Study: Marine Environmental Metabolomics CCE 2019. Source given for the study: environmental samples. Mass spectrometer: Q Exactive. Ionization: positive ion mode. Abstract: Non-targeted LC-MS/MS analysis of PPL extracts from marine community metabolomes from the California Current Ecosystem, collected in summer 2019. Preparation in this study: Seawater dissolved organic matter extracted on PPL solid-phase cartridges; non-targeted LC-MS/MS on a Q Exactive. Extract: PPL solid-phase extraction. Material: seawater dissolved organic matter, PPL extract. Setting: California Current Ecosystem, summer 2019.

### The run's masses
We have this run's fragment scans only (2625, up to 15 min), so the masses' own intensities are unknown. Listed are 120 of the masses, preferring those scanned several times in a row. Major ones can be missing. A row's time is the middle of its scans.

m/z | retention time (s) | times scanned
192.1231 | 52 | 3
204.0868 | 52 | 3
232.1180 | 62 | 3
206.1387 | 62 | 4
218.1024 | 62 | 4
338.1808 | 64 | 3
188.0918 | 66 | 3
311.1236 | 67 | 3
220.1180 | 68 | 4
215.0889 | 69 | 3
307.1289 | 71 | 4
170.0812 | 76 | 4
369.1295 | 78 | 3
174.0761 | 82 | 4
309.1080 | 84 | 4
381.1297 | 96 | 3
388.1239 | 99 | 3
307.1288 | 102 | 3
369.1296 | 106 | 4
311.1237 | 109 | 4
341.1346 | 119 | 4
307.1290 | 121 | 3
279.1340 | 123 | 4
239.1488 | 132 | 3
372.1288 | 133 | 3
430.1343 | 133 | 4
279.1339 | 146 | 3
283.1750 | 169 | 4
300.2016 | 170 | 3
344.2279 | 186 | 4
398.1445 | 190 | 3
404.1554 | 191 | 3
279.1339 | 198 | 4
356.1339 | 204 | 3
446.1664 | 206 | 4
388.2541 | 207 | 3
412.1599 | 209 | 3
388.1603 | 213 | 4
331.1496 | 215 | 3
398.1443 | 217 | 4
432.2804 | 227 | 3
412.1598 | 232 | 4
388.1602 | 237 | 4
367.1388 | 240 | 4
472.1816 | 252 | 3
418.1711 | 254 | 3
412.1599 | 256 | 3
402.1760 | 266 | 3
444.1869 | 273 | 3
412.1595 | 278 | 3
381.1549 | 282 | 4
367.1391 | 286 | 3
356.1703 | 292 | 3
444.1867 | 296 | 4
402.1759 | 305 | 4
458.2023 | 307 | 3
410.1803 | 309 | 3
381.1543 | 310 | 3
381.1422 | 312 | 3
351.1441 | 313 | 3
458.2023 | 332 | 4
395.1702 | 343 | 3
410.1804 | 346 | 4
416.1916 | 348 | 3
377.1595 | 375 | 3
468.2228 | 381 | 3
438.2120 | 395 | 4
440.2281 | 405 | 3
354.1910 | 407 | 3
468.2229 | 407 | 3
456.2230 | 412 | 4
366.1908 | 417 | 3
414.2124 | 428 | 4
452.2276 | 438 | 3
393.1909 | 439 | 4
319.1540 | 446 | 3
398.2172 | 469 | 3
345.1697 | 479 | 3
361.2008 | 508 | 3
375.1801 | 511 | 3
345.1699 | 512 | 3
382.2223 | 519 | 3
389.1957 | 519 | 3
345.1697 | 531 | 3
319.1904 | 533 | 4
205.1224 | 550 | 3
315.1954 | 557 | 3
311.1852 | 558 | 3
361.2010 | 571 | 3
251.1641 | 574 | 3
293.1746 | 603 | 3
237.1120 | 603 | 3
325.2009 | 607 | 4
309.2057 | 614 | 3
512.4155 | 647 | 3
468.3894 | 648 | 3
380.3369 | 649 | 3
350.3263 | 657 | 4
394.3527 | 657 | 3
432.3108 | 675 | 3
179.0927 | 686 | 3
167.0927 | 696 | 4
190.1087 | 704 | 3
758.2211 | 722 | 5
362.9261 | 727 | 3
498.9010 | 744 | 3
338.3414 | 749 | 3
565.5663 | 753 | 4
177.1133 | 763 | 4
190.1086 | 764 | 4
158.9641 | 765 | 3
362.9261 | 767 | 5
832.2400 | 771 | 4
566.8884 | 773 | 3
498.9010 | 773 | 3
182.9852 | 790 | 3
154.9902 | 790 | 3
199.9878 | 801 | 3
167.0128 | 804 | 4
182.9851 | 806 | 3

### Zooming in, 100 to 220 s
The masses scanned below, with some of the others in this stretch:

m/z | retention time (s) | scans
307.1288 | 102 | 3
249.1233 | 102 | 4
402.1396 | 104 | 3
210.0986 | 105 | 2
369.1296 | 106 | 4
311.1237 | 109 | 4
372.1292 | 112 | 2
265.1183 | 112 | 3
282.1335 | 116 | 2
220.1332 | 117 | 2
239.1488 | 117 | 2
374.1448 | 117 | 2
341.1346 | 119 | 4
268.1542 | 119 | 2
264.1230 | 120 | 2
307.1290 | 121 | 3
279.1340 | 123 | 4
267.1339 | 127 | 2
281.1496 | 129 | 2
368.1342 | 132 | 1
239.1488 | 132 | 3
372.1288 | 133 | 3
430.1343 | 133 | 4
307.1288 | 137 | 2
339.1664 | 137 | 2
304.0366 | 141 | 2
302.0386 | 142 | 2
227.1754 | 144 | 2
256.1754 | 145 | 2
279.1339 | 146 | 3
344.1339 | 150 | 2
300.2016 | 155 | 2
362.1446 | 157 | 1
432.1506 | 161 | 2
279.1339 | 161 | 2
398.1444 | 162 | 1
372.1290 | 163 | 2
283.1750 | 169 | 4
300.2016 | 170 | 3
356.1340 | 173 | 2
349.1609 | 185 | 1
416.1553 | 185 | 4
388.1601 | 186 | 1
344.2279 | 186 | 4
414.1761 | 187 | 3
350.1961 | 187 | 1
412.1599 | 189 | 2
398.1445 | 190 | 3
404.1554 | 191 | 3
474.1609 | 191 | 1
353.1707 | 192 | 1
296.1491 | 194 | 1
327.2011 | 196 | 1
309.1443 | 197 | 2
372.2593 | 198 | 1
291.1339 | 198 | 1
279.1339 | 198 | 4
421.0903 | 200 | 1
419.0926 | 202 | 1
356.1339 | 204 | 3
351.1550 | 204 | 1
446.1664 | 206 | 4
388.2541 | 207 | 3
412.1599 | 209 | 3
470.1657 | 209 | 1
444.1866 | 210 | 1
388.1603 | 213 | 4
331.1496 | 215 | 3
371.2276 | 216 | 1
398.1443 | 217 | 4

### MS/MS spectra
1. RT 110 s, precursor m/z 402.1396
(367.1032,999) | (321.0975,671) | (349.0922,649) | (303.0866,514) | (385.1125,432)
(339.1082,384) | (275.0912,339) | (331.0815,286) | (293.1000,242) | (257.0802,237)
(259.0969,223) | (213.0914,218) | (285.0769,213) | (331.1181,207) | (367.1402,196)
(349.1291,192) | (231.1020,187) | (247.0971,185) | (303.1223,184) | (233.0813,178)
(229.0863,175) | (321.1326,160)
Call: Ion C17H24NO10+, likely [M+NH4]+ of C17H20O10; structure open.
Peak formulas, by exact mass: 213.0914 C14H13O2+ | 229.0863 C14H13O3+ | 231.1020 C14H15O3+ loss of C3H9NO7 | 233.0813 C13H13O4+ loss of C4H11NO6 | 247.0971 C14H15O4+ loss of C3H9NO6 | 259.0969 C15H15O4+ | 285.0769 C16H13O5+ | 303.0866 C16H15O6+ | 321.0975 C16H17O7+ | 331.0815 C17H15O7+ | 339.1082 C16H19O8+ loss of CH5NO2 | 349.0922 C17H17O8+ loss of 2 H2O + NH3 | 367.1032 C17H19O9+ loss of H2O + NH3

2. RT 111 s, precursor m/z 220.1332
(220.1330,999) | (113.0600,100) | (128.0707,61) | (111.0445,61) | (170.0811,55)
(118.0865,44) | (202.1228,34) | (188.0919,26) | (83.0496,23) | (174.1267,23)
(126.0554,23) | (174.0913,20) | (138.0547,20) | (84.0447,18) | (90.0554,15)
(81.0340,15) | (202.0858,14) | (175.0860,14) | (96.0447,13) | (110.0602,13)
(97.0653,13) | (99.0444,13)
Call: The ion is C13H18NO2+.
Peak formulas, by exact mass: 81.0340 C5H5O+ loss of C8H13NO | 83.0496 C5H7O+ loss of C8H11NO | 84.0447 C4H6NO+ loss of C9H12O | 90.0554 C3H8NO2+ loss of C10H10 | 96.0447 C5H6NO+ loss of C8H12O | 97.0653 C6H9O+ loss of C7H9NO | 99.0444 C5H7O2+ loss of C8H11N | 110.0602 C6H8NO+ loss of C7H10O | 111.0445 C6H7O2+ loss of C7H11N | 113.0600 C6H9O2+ loss of C7H9N | 118.0865 C5H12NO2+ loss of C8H6 | 126.0554 C6H8NO2+ loss of C7H10 | 128.0707 C6H10NO2+ loss of C7H8 | 138.0547 C7H8NO2+ loss of C6H10 | 174.0913 C11H12NO+ loss of C2H6O | 202.1228 C13H16NO+ loss of H2O | 220.1330 C13H18NO2+ precursor

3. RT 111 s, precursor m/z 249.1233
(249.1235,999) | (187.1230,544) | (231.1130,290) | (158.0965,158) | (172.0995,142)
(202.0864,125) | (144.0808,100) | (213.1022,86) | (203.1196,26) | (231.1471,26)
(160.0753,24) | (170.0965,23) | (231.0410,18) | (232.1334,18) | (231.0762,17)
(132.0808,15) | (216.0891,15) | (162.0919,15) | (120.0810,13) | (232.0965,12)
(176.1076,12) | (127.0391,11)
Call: The ion is C13H17N2O3+.
Peak formulas, by exact mass: 144.0808 C10H10N+ loss of C3H7NO3 | 158.0965 C11H12N+ loss of C2H5NO3 | 160.0753 C10H10NO+ loss of C3H7NO2 | 170.0965 C12H12N+ loss of CH5NO3 | 172.0995 C11H12N2+• | 187.1230 C12H15N2+ loss of CH2O3 | 202.0864 C12H12NO2+ loss of CH5NO | 203.1196 C12H15N2O+ loss of CH2O2 | 213.1022 C13H13N2O+ loss of 2 H2O | 231.1130 C13H15N2O2+ loss of H2O | 249.1235 C13H17N2O3+ precursor

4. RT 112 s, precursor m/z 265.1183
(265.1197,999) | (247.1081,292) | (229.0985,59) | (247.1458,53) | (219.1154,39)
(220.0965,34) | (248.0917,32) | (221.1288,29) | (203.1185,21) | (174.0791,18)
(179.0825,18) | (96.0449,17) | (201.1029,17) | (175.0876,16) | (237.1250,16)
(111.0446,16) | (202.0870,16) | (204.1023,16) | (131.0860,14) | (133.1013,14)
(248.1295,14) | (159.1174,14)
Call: The ion is C13H17N2O4+.
Peak formulas, by exact mass: 96.0449 C5H6NO+ loss of C8H11NO3 | 111.0446 C6H7O2+ loss of C7H10N2O2 | 131.0860 C10H11+ loss of C3H6N2O4 | 133.1013 C10H13+ loss of C3H4N2O4 | 159.1174 C12H15+ loss of CH2N2O4 | 175.0876 C10H11N2O+ loss of C3H6O3 | 179.0825 C9H11N2O2+ loss of C4H6O2 | 201.1029 C12H13N2O+ loss of CH2O2 + H2O | 202.0870 C12H12NO2+ loss of CH5NO2 | 203.1185 C12H15N2O+ loss of CH2O3 | 204.1023 C12H14NO2+ loss of CH3NO2 | 221.1288 C12H17N2O2+ loss of CO2 | 229.0985 C13H13N2O2+ loss of 2 H2O | 237.1250 C12H17N2O3+ loss of CO | 247.1081 C13H15N2O3+ loss of H2O | 248.0917 C13H14NO4+ loss of NH3 | 265.1197 C13H17N2O4+ precursor

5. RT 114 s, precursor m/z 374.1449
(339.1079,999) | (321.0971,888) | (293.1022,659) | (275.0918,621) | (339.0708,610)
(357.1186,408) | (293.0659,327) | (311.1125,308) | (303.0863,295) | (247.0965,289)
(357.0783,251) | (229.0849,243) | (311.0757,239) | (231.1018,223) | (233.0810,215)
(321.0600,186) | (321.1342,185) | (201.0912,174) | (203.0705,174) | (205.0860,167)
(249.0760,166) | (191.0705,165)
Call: Ion C16H24NO9+, likely [M+NH4]+ of C16H20O9; structure open.
Peak formulas, by exact mass: 191.0705 C11H11O3+ loss of C5H13NO6 | 201.0912 C13H13O2+ | 203.0705 C12H11O3+ | 205.0860 C12H13O3+ loss of C4H11NO6 | 231.1018 C14H15O3+ | 233.0810 C13H13O4+ | 247.0965 C14H15O4+ | 249.0760 C13H13O5+ | 275.0918 C15H15O5+ | 293.0659 C14H13O7+ | 293.1022 C15H17O6+ | 303.0863 C16H15O6+ | 311.1125 C15H19O7+ loss of CH5NO2 | 321.0971 C16H17O7+ loss of 2 H2O + NH3 | 339.1079 C16H19O8+ loss of H2O + NH3 | 357.1186 C16H21O9+ loss of NH3

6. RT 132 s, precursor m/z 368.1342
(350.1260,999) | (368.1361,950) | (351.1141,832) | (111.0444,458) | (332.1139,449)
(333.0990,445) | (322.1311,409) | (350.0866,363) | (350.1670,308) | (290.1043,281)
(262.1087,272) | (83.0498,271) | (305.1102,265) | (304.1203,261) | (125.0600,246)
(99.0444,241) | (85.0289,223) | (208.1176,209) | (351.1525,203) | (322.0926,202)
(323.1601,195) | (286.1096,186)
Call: Best ion formula, uncertain: C17H22NO8+. Another ion of the same compound would help confirm this.

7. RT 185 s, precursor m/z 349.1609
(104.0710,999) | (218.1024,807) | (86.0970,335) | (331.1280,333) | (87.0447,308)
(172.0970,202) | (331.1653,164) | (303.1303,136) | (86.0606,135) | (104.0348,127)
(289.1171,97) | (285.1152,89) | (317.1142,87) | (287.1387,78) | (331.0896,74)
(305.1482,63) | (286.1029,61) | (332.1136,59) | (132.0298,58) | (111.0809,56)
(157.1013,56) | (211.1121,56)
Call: Low-mass fragments fit 157.1013 C12H13+, 111.0809 C7H11O+, 104.0710 C4H10NO2+, 104.0348 C3H6NO3+, 87.0447 C4H7O2+, 86.0970 C5H12N+, 86.0606 C4H8NO+. Often a marker: 86.0970 (leucine or isoleucine immonium); isomers are possible. Ranked ion formulas (unconfirmed): C14H25N2O8+ 0.18. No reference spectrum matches.

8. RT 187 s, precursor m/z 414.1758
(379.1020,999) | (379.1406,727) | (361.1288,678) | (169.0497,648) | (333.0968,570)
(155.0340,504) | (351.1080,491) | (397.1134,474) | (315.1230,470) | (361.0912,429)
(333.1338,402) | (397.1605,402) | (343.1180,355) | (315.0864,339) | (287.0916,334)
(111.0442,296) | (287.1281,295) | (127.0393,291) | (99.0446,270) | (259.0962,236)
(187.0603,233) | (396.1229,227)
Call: Ion C19H28NO9+, likely [M+NH4]+ of C19H24O9; structure open.
Peak formulas, by exact mass: 99.0446 C5H7O2+ | 111.0442 C6H7O2+ | 127.0393 C6H7O3+ | 155.0340 C7H7O4+ | 169.0497 C8H9O4+ | 187.0603 C8H11O5+ | 287.0916 C16H15O5+ | 287.1281 C17H19O4+ | 315.0864 C17H15O6+ | 315.1230 C18H19O5+ | 333.1338 C18H21O6+ | 343.1180 C19H19O6+ | 351.1080 C17H19O8+ | 361.1288 C19H21O7+ loss of 2 H2O + NH3 | 379.1406 C19H23O8+ loss of H2O + NH3

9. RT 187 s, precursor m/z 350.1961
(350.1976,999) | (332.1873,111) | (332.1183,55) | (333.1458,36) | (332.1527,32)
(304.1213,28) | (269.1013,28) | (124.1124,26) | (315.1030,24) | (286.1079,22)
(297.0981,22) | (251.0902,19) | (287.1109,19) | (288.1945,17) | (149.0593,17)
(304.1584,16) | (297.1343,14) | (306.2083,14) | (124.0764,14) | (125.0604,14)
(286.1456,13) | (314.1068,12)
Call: Best ion formula, uncertain: C19H28NO5+.

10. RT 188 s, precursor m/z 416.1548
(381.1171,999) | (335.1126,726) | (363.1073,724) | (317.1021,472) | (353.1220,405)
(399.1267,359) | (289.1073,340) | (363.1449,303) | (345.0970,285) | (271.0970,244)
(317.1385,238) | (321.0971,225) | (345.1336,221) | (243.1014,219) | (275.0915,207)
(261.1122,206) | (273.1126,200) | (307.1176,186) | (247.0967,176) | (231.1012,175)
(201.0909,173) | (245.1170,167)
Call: Ion C18H26NO10+, likely [M+NH4]+ of C18H22O10; structure open.
Peak formulas, by exact mass: 201.0909 C13H13O2+ | 247.0967 C14H15O4+ loss of C4H11NO6 | 261.1122 C15H17O4+ loss of C3H9NO6 | 271.0970 C16H15O4+ | 273.1126 C16H17O4+ | 275.0915 C15H15O5+ | 289.1073 C16H17O5+ | 307.1176 C16H19O6+ loss of C2H7NO4 | 317.1021 C17H17O6+ | 321.0971 C16H17O7+ | 335.1126 C17H19O7+ | 345.0970 C18H17O7+

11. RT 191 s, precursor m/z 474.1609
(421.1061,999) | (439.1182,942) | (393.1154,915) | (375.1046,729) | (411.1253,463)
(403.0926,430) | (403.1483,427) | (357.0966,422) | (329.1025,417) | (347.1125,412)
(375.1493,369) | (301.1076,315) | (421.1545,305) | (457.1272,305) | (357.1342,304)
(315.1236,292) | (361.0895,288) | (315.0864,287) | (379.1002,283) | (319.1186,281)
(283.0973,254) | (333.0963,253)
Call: The ion is C20H28NO12+.

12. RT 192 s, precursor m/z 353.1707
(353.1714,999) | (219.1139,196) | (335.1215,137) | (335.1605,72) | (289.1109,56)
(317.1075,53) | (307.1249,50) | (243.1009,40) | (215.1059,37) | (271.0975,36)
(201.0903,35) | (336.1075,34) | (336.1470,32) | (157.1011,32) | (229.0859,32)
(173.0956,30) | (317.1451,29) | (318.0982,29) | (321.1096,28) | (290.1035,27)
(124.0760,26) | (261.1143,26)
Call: Mass differences fit H2O to 335.1605. Low-mass fragments fit 124.0760 C7H10NO+. No confident formula. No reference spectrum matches.

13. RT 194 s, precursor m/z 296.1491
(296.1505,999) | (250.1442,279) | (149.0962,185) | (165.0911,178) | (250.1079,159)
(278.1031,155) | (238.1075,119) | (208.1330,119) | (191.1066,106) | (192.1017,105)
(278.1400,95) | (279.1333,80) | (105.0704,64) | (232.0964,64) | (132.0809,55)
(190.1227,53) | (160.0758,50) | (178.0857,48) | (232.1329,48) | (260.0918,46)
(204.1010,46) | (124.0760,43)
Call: Ion C15H22NO5+, likely [M+H]+ of C15H21NO5; structure open.
Peak formulas, by exact mass: 105.0704 C8H9+ loss of C7H13NO5 | 124.0760 C7H10NO+ loss of C8H12O4 | 132.0809 C9H10N+ loss of C6H12O5 | 149.0962 C10H13O+ loss of C5H9NO4 | 160.0758 C10H10NO+ loss of C5H12O4 | 165.0911 C10H13O2+ loss of C5H9NO3 | 190.1227 C12H16NO+ loss of C3H6O4 | 191.1066 C12H15O2+ loss of C3H7NO3 | 192.1017 C11H14NO2+ loss of C4H8O3 | 208.1330 C12H18NO2+ loss of C3H4O3 | 238.1075 C12H16NO4+ loss of C3H6O | 250.1079 C13H16NO4+ loss of C2H6O | 250.1442 C14H20NO3+ loss of CH2O2 | 278.1400 C15H20NO4+ loss of H2O | 296.1505 C15H22NO5+ precursor

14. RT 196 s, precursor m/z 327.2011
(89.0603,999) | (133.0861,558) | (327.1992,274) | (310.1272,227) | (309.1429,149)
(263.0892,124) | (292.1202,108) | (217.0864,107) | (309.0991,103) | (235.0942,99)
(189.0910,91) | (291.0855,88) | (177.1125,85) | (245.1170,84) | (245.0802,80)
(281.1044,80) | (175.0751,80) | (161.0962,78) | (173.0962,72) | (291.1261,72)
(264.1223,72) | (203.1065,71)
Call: Tentatively heptaethylene glycol, OCCOCCOCCOCCOCCOCCOCCO or a related isomer (C14H30O8, [M+H]+).
Peak formulas, by exact mass: 89.0603 C4H9O2+ | 133.0861 C6H13O3+ loss of C8H18O5 | 161.0962 C11H13O+ | 175.0751 C11H11O2+ | 177.1125 C8H17O4+ loss of C6H14O4 | 327.1992 C14H31O8+ precursor
Chance of each structure for C14H30O8 [M+H]+: heptaethylene glycol, OCCOCCOCCOCCOCCOCCOCCO, p=0.14 | none of these, p=0.86

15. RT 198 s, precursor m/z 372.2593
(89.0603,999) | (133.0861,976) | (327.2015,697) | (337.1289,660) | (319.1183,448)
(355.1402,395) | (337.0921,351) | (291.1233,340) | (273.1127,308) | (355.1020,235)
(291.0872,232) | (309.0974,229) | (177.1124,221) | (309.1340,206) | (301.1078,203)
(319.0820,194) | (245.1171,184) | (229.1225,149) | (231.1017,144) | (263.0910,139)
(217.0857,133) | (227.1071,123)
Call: The ion is C16H38NO8+. A better scan would help confirm this. Some main peaks are unassigned, so the spectrum may be mixed.

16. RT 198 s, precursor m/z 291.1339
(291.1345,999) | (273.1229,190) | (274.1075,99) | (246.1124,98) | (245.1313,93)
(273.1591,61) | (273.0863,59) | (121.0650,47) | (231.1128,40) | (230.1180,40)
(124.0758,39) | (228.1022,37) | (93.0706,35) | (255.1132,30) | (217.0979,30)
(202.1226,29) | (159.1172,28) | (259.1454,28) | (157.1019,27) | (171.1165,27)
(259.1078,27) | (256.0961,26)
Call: The ion is C15H19N2O4+.
Peak formulas, by exact mass: 93.0706 C7H9+ loss of C8H10N2O4 | 121.0650 C8H9O+ loss of C7H10N2O3 | 124.0758 C7H10NO+ loss of C8H9NO3 | 157.1019 C12H13+ loss of C3H6N2O4 | 159.1172 C12H15+ loss of C3H4N2O4 | 171.1165 C13H15+ loss of C2H4N2O4 | 202.1226 C13H16NO+ loss of C2H3NO3 | 217.0979 C12H13N2O2+ loss of C3H6O2 | 228.1022 C14H14NO2+ loss of CH5NO2 | 230.1180 C14H16NO2+ loss of CH3NO2 | 231.1128 C13H15N2O2+ loss of C2H4O2 | 246.1124 C14H16NO3+ loss of CH3NO | 255.1132 C15H15N2O2+ loss of 2 H2O | 259.1078 C14H15N2O3+ loss of CH4O | 274.1075 C15H16NO4+ loss of NH3 | 291.1345 C15H19N2O4+ precursor

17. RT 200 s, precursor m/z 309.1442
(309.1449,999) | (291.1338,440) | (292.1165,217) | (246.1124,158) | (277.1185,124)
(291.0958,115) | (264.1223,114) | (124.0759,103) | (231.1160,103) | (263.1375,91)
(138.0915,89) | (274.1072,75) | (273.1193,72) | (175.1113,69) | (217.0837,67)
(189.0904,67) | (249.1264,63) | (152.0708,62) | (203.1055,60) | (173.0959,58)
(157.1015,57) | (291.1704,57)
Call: The ion is C15H21N2O5+.

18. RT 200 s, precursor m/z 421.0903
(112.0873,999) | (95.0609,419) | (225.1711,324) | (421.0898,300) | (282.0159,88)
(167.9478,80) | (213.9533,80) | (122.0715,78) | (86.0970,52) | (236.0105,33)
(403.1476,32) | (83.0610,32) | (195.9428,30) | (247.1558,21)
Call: Best ion formula, uncertain: C18H22KO9+. Another ion of the same compound would help confirm this.

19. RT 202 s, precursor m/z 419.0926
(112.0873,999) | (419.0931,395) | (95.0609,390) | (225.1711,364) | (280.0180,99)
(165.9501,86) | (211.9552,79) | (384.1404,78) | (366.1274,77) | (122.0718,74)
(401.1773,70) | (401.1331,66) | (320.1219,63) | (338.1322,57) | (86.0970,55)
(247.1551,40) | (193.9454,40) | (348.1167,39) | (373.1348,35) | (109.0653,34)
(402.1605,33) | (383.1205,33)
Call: Low-mass fragments fit 122.0718 C6H8N3+, 112.0873 C5H10N3+, 95.0609 C5H7N2+, 86.0970 C5H12N+. No confident formula. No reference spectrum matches.

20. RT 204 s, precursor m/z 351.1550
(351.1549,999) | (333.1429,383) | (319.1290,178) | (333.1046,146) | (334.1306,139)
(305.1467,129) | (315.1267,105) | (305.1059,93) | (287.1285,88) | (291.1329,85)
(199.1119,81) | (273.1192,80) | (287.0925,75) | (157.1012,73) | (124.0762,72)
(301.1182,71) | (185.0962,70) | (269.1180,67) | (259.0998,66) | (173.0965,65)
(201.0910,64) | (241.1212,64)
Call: Best ion formula, uncertain: C17H23N2O6+.

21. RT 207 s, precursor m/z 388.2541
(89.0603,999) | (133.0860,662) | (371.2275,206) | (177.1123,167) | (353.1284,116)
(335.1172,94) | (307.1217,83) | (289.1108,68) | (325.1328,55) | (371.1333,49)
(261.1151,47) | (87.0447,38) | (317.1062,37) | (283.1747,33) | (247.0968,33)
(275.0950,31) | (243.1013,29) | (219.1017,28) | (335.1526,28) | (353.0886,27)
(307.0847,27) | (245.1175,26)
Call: [M+NH4]+ of C16H34O9, probably Octaethylene glycol, OCCOCCOCCOCCOCCOCCOCCOCCO. Class: Organooxygen compounds.
Peak formulas, by exact mass: 89.0603 C4H9O2+ from *CCOCCO | 133.0860 C6H13O3+ from *CCOCCOCCO | 177.1123 C8H17O4+ from *CCOCCOCCOCCO
Chance of each structure for C16H34O9 [M+NH4]+: Octaethylene glycol, OCCOCCOCCOCCOCCOCCOCCOCCO, p=0.88 | none of these, p=0.12

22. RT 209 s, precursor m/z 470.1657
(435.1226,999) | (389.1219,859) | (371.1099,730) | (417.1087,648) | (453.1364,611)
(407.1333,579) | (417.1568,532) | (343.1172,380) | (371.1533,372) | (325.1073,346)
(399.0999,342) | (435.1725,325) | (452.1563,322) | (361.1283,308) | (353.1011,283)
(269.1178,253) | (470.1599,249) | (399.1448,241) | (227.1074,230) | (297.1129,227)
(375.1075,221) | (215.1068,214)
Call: Best ion formula, uncertain: C21H28NO11+.

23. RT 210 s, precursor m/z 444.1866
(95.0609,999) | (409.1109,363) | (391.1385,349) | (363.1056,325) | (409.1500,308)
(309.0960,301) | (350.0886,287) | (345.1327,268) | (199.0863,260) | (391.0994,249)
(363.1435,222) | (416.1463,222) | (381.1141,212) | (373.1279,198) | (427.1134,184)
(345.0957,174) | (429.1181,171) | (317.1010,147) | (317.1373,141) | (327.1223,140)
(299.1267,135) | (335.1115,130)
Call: The ion is C20H30NO10+. A better scan would help confirm this.

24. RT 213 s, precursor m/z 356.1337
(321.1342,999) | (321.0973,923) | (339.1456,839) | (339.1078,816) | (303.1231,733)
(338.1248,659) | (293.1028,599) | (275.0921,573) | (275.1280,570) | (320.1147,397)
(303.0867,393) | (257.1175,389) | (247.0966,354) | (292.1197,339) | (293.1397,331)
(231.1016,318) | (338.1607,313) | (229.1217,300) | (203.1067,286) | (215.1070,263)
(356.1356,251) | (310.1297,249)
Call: The ion is C16H22NO8+.
Peak formulas, by exact mass: 203.1067 C13H15O2+ loss of C3H7NO6 | 215.1070 C14H15O2+ loss of C2H7NO6 | 231.1016 C14H15O3+ loss of C2H7NO5 | 247.0966 C14H15O4+ loss of C2H7NO4 | 275.0921 C15H15O5+ | 292.1197 C15H18NO5+ loss of CH2O2 + H2O | 293.1028 C15H17O6+ loss of CH5NO2 | 303.0867 C16H15O6+ loss of 2 H2O + NH3 | 310.1297 C15H20NO6+ loss of CH2O2 | 320.1147 C16H18NO6+ loss of 2 H2O | 321.0973 C16H17O7+ loss of H2O + NH3 | 338.1248 C16H20NO7+ loss of H2O | 339.1078 C16H19O8+ loss of NH3 | 356.1356 C16H22NO8+ precursor

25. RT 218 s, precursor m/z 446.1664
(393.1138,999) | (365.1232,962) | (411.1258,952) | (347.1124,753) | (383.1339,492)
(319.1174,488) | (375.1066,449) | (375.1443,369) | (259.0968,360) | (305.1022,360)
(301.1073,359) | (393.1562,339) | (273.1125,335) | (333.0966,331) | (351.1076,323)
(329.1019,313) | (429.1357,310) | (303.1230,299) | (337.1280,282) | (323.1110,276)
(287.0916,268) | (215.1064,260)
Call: Ion C19H28NO11+, likely [M+NH4]+ of C19H24O11; structure open.

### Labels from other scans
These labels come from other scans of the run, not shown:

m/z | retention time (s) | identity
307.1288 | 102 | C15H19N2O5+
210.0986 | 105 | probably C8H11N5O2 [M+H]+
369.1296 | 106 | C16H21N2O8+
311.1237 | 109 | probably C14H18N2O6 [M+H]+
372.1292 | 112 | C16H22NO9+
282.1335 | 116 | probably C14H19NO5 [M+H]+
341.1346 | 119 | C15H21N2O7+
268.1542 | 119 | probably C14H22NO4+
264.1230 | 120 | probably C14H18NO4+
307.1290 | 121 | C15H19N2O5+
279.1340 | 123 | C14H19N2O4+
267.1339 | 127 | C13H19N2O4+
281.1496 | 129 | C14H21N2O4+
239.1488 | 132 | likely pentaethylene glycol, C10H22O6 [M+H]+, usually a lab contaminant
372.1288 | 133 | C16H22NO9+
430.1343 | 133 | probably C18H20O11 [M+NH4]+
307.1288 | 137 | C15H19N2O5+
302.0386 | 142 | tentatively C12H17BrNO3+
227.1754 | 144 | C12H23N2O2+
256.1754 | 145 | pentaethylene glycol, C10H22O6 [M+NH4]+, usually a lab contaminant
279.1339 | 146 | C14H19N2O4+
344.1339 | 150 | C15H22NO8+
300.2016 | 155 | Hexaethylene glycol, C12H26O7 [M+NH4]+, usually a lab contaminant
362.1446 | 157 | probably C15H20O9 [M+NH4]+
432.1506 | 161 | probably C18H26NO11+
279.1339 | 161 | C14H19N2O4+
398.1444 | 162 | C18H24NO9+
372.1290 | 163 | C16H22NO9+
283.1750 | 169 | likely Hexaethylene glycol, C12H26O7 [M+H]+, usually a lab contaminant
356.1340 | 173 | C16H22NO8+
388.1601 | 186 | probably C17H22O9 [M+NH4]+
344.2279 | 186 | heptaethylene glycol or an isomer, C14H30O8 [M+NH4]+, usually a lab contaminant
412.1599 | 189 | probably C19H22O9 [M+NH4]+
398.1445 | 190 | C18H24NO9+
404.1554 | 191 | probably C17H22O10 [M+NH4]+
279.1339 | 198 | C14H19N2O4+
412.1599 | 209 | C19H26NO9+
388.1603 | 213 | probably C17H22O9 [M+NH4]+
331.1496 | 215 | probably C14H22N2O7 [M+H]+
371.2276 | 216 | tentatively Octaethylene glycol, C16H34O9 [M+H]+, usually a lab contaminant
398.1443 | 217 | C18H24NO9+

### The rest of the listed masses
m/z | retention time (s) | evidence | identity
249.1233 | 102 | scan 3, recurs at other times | C13H17N2O3+ (perhaps background, or a peak's tail)
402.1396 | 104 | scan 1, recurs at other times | probably C17H20O10 [M+NH4]+ (perhaps background, or a peak's tail)
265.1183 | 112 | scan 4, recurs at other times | C13H17N2O4+ (perhaps background, or a peak's tail)
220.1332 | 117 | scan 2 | C13H18NO2+
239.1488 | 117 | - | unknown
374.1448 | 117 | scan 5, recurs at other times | probably C16H20O9 [M+NH4]+ (perhaps background, or a peak's tail)
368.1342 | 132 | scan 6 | tentatively C17H22NO8+
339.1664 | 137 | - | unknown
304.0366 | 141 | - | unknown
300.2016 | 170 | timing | probably [M+NH4]+ of the molecule that gives 283.1750 (likely Hexaethylene glycol), usually a lab contaminant
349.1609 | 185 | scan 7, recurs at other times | unknown (perhaps background, or a peak's tail)
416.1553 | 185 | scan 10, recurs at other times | probably C18H22O10 [M+NH4]+ (perhaps background, or a peak's tail)
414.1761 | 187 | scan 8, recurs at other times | probably C19H24O9 [M+NH4]+ (perhaps background, or a peak's tail)
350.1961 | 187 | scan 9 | tentatively C19H28NO5+
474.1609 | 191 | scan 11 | probably C20H28NO12+
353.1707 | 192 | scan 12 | unknown
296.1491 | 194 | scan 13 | probably C15H21NO5 [M+H]+
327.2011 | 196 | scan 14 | tentatively heptaethylene glycol or an isomer, C14H30O8 [M+H]+, usually a lab contaminant
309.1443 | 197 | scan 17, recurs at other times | probably C15H21N2O5+ (perhaps background, or a peak's tail)
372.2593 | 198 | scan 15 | probably C16H38NO8+ (the spectrum may be mixed)
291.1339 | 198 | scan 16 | C15H19N2O4+
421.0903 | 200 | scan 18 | tentatively C18H22KO9+
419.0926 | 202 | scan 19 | unknown
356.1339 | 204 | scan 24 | C16H22NO8+
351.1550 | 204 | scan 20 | tentatively C17H23N2O6+
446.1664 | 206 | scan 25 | probably C19H24O11 [M+NH4]+
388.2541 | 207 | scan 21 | likely Octaethylene glycol, C16H34O9 [M+NH4]+, usually a lab contaminant
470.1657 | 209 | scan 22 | tentatively C21H28NO11+
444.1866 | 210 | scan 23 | probably C20H30NO10+

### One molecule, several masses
- At 169 s, 2 masses probably come from one molecule, likely Hexaethylene glycol (C12H26O7), usually a lab contaminant: 283.1750 [M+H]+ and 300.2016 [M+NH4]+.